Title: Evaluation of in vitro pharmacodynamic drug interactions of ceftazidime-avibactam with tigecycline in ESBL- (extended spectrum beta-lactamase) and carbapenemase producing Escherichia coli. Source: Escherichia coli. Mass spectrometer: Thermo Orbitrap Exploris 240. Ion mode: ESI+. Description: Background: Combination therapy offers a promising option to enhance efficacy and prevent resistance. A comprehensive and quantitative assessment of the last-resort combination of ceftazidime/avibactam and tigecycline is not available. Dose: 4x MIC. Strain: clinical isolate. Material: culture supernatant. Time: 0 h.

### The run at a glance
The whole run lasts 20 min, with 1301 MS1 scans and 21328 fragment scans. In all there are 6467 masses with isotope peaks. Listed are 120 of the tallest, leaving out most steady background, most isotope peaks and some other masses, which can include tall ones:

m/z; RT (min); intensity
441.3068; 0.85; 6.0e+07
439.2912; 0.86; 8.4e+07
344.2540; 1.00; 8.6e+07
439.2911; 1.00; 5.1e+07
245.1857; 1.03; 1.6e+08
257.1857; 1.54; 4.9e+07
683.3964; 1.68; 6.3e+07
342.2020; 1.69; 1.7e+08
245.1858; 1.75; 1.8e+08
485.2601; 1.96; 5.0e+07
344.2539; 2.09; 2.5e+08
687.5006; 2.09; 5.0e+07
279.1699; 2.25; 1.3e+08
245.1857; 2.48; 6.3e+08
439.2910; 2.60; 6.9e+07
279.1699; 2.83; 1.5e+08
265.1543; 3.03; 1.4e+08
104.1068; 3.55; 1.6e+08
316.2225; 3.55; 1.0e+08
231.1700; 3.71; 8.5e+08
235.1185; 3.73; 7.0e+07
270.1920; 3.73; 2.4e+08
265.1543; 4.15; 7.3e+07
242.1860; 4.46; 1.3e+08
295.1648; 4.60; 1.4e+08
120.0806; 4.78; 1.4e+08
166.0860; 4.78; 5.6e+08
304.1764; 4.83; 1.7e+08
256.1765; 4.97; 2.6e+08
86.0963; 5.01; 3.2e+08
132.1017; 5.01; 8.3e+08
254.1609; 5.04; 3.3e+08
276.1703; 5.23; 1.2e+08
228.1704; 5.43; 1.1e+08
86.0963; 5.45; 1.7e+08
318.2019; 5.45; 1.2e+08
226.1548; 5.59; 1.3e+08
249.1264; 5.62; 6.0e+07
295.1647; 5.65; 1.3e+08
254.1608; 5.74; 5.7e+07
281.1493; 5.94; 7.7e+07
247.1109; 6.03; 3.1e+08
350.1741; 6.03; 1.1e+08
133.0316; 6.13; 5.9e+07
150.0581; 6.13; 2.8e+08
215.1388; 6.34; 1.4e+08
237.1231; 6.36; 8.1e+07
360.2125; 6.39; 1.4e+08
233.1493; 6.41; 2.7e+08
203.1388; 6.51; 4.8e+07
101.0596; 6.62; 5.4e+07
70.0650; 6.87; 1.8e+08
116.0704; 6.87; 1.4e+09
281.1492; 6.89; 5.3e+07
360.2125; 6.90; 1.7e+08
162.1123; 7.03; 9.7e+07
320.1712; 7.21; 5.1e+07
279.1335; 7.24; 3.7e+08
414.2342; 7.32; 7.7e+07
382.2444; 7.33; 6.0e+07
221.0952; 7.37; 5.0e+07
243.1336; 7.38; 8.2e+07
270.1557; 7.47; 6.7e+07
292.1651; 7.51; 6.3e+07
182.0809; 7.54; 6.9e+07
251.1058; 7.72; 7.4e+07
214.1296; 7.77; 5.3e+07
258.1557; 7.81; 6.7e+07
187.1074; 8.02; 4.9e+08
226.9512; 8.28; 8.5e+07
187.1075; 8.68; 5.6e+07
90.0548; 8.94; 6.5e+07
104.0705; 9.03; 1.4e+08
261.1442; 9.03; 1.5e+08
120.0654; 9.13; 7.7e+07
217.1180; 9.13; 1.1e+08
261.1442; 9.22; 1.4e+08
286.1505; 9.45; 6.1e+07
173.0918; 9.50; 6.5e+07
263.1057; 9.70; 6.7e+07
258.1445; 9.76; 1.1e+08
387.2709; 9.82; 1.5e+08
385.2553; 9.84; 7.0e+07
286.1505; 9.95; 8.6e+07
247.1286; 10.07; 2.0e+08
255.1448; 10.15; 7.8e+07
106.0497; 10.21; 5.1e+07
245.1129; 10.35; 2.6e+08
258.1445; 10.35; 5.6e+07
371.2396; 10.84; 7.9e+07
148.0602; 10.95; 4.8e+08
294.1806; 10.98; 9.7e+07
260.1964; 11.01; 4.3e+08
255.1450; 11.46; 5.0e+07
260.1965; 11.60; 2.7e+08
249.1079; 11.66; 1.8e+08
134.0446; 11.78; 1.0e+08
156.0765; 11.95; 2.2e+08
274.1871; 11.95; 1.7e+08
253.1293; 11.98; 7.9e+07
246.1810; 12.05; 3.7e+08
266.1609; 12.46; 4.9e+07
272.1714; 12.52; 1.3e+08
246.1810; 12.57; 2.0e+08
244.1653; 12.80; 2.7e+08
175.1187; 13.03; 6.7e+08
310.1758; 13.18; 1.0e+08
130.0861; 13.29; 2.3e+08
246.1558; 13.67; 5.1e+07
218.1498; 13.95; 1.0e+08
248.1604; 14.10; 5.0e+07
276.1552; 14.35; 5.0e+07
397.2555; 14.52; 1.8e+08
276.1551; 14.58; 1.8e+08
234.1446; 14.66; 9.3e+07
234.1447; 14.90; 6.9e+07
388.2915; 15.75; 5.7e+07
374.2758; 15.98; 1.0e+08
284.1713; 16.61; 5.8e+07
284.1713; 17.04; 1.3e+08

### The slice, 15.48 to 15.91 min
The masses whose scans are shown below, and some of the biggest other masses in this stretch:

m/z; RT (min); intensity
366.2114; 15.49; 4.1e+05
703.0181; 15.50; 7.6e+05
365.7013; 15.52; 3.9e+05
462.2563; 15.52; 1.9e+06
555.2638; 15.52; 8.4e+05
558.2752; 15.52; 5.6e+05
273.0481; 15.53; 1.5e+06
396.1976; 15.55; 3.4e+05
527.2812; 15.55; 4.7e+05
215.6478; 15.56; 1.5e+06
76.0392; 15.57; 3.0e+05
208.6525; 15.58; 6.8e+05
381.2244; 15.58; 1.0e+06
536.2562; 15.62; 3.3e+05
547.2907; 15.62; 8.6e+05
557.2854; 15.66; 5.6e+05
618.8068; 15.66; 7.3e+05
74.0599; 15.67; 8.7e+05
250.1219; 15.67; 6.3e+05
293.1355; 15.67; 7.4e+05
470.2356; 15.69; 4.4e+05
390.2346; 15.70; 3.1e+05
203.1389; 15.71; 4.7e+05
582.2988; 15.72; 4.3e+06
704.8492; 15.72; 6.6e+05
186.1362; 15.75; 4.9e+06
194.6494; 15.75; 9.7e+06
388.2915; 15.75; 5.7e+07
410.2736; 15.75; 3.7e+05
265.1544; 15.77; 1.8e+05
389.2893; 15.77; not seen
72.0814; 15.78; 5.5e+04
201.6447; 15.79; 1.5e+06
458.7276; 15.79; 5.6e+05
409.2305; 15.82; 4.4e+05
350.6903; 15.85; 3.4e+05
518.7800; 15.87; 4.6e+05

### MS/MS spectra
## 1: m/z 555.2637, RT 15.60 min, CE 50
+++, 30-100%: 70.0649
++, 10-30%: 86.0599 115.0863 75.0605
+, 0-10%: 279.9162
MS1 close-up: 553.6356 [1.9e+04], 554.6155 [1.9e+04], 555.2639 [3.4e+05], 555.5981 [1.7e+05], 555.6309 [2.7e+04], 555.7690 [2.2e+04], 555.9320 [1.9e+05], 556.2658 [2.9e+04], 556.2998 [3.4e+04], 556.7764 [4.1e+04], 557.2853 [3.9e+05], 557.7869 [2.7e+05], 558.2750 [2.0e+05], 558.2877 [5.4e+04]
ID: Level 4: C23H37F3N4O8 | [M+H]+.
Fragment ions: 70.0649: C4H8N+; 75.0605: C4H8F+; 86.0599: C4H8NO+; 115.0863: C5H11N2O+

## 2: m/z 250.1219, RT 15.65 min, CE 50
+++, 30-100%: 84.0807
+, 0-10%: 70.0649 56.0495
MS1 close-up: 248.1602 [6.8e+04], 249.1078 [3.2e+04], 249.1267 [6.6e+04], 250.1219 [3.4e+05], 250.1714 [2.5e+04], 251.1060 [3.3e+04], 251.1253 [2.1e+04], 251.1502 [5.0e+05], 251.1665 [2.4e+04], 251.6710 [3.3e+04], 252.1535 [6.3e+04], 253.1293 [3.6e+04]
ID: Tentatively lysylcysteine, NCCCCC(N)C(=O)NC(CS)C(=O)O or a related isomer (C9H19N3O3S, [M+H]+). Confidence 0.69. Likely class: Carboxylic acids and derivatives.
Fragment ions: 70.0649: C4H8N+; 84.0807: C5H10N+

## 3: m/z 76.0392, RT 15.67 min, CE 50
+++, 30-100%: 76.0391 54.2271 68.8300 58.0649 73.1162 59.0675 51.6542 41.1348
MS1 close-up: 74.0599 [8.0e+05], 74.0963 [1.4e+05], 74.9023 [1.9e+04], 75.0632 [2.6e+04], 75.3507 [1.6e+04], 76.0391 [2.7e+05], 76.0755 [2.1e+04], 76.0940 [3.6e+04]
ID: Best ion formula, uncertain: C2H6NO2+. Much of the strong signal is not assigned to this ion.

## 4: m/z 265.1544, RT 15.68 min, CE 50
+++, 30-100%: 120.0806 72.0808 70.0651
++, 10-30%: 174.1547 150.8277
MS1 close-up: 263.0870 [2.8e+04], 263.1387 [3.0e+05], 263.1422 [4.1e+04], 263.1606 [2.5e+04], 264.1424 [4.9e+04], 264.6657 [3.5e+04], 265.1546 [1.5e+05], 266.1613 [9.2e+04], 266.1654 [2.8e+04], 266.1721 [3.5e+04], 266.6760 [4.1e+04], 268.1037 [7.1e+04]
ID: Ion C14H21N2O3+, likely [M+H]+ of C14H20N2O3; structure open. Confidence 0.91. Likely class: Carboxylic acids and derivatives.
Possible structures for C14H20N2O3 [M+H]+ (probability): Valylphenylalanine, CC(C)C(N)C(=O)NC(Cc1ccccc1)C(=O)O 24%; Phenylalanylvaline, CC(C)C(NC(=O)C(N)Cc1ccccc1)C(=O)O 10%; something else 66%
Fragment ions: 70.0651: C4H8N+; 72.0808: C4H10N+; 120.0806: C8H10N+

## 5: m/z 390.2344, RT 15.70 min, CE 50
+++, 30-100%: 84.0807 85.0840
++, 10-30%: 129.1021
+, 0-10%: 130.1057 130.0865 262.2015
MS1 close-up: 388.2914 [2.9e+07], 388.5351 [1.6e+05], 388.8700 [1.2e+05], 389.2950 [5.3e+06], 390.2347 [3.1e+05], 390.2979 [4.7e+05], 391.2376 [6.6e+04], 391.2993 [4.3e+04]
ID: Tentatively aspartyllysyllysine, NCCCCC(NC(=O)C(CCCCN)NC(=O)C(N)CC(=O)O)C(=O)O or a related isomer (C16H31N5O6, [M+H]+). Confidence 0.51. The spectrum may be mixed.
Fragment ions: 84.0807: C5H10N+; 129.1021: C6H13N2O+

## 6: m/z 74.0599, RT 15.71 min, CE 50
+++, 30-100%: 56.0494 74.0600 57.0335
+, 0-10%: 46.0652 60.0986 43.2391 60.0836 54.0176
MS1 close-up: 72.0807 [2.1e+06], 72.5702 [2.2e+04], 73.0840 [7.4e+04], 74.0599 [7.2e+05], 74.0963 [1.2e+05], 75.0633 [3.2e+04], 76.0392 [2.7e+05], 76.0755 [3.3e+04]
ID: Ion formula C3H8NO+; adduct and structure open. May be an in-source fragment. Confidence 1.00.
Fragment ions: 46.0652: C2H8N+ (CO lost); 56.0494: C3H6N+ (H2O lost); 57.0335: C3H5O+ (NH3 lost); 74.0600: C3H8NO+ (precursor)

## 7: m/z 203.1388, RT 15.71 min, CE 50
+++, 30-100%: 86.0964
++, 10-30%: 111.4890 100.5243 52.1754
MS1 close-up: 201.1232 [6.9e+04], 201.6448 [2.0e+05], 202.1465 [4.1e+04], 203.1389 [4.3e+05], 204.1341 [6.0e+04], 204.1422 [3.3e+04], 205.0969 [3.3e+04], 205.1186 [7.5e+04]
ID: Ion C9H19N2O3+, likely [M+H]+ of C9H18N2O3; structure open. A better scan would help confirm this. Confidence 0.93.
Possible structures for C9H18N2O3 [M+H]+ (probability): Ala-Ile, CCC(C)C(NC(=O)C(C)N)C(=O)O 22%; Ala-Leu, CC(C)CC(NC(=O)C(C)N)C(=O)O 4%; something else 74%
Fragment ions: 86.0964: C5H12N+

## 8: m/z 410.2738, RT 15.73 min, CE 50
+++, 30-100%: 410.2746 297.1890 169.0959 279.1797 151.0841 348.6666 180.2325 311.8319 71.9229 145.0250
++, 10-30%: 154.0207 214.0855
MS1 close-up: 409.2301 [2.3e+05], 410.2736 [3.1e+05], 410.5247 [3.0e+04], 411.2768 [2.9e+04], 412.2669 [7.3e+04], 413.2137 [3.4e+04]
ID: Ion C18H37N5NaO4+, likely [M+Na]+ of C18H37N5O4; structure open. A better scan would help confirm this. Confidence 0.91.
Fragment ions: 151.0841: C6H12N2NaO+; 169.0959: C6H11N5O+•; 214.0855: C13H12NO2+; 279.1797: C12H24N4NaO2+; 297.1890: C12H26N4NaO3+; 410.2746: C18H37N5NaO4+ (precursor)

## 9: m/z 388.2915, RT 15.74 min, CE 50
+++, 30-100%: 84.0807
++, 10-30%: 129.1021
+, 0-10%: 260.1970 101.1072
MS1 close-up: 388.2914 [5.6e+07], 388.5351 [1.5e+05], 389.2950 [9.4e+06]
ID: Comes out with scan 8, and together they fit one molecule, C18H37N5O4, as [M+Na]+ there and [M+H]+ here. So this ion is probably C18H38N5O4+.
Possible structures for C18H37N5O4 [M+H]+ (probability): lysylleucyllysine, CC(C)CC(NC(=O)C(N)CCCCN)C(=O)NC(CCCCN)C(=O)O 13%; leucyllysyllysine, CC(C)CC(N)C(=O)NC(CCCCN)C(=O)NC(CCCCN)C(=O)O 4%; lysylisoleucyllysine, CCC(C)C(NC(=O)C(N)CCCCN)C(=O)NC(CCCCN)C(=O)O 4%; something else 79%
Fragment ions: 84.0807: C5H10N+; 129.1021: C6H13N2O+; 260.1970: C12H26N3O3+

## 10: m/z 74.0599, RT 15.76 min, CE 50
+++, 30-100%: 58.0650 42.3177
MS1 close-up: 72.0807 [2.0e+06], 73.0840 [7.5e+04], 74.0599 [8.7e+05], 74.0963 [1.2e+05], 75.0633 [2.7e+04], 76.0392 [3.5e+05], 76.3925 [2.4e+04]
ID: Ion formula C3H8NO+; adduct and structure open. A better scan would help confirm this.

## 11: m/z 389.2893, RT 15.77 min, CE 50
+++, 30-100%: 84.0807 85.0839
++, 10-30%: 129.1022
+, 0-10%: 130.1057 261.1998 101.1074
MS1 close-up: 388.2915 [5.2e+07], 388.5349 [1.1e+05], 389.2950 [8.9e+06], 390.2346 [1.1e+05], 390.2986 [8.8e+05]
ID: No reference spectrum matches. No confident formula. Low-mass fragments fit 129.1022 C6H13N2O+, 84.0807 C5H10N+.

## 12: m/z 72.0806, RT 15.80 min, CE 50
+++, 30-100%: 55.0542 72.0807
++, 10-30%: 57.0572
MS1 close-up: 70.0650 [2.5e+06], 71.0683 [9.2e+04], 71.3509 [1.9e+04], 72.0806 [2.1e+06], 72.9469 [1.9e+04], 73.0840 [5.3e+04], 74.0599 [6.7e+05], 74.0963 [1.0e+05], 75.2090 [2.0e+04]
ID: Ion formula C4H10N+; adduct and structure open. May be an in-source fragment. Confidence 1.00.
Fragment ions: 55.0542: C4H7+ (NH3 lost); 72.0807: C4H10N+ (precursor)

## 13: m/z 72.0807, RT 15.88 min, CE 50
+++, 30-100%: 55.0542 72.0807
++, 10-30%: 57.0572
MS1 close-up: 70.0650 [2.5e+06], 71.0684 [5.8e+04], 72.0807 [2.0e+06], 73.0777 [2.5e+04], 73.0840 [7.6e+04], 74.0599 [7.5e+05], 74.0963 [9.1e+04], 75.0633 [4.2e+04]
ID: Ion formula C4H10N+; adduct and structure open. Confidence 1.00.
Fragment ions: 55.0542: C4H7+ (NH3 lost); 72.0807: C4H10N+ (precursor)

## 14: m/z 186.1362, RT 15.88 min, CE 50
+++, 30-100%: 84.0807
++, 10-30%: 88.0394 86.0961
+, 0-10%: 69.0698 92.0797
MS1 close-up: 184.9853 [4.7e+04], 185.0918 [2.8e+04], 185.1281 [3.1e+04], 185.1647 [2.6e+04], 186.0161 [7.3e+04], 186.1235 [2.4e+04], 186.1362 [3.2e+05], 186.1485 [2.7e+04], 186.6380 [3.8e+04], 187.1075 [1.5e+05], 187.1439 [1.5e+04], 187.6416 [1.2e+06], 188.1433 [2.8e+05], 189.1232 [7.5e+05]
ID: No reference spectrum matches. No confident formula.

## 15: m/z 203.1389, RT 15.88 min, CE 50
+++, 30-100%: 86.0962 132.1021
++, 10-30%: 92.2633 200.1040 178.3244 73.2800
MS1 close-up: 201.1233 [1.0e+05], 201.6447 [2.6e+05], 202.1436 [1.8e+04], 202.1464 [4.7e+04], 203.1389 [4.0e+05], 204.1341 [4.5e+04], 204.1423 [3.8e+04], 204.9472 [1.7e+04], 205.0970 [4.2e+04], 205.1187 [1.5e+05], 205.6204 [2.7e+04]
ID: Ion C9H19N2O3+, likely [M+H]+ of C9H18N2O3; structure open. Confidence 0.80. Likely class: Carboxylic acids and derivatives.
Possible structures for C9H18N2O3 [M+H]+ (probability): Ala-Leu, CC(C)CC(NC(=O)C(C)N)C(=O)O 34%; Ala-Ile, CCC(C)C(NC(=O)C(C)N)C(=O)O 6%; Leu-ala, CC(C)CC(N)C(=O)NC(C)C(=O)O 5%; something else 55%
Fragment ions: 86.0962: C5H12N+; 132.1021: C6H14NO2+ (C3H5NO lost)

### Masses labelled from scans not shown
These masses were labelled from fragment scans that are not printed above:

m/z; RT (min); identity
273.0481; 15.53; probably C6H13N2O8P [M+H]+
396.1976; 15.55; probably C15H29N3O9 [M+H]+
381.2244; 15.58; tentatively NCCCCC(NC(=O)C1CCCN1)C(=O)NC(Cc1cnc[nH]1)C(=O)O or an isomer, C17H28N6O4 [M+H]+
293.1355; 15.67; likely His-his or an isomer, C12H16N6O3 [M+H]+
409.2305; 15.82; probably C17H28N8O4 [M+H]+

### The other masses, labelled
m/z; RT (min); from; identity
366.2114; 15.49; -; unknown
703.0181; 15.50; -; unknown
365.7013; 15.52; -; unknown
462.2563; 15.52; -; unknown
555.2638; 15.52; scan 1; probably C23H37F3N4O8 [M+H]+
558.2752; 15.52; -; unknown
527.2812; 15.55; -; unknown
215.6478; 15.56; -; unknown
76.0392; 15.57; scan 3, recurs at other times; tentatively C2H6NO2+ (the spectrum may be mixed) (perhaps background, or a peak's tail)
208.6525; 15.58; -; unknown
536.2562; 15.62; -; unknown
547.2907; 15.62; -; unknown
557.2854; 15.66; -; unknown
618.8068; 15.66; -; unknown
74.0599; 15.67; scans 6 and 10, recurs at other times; C3H8NO+ (perhaps background, or a peak's tail)
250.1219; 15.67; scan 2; tentatively lysylcysteine or an isomer, C9H19N3O3S [M+H]+
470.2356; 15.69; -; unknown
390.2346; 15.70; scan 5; tentatively aspartyllysyllysine or an isomer, C16H31N5O6 [M+H]+ (the spectrum may be mixed)
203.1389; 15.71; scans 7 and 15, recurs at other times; probably C9H18N2O3 [M+H]+ (perhaps background, or a peak's tail)
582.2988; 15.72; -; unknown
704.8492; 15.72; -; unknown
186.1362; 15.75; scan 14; unknown
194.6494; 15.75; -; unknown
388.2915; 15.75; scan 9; probably C18H37N5O4 [M+H]+
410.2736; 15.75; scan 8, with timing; probably [M+Na]+ of the molecule that gives 388.2915 (C18H37N5O4)
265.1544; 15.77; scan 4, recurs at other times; probably C14H20N2O3 [M+H]+ (perhaps background, or a peak's tail)
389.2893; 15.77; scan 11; unknown
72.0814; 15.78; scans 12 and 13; C4H10N+
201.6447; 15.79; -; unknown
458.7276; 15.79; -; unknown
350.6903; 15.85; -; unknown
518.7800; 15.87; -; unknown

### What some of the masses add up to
- At 15.75 min, 2 masses probably come from one molecule, C18H37N5O4: 388.2915 [M+H]+ and 410.2736 [M+Na]+.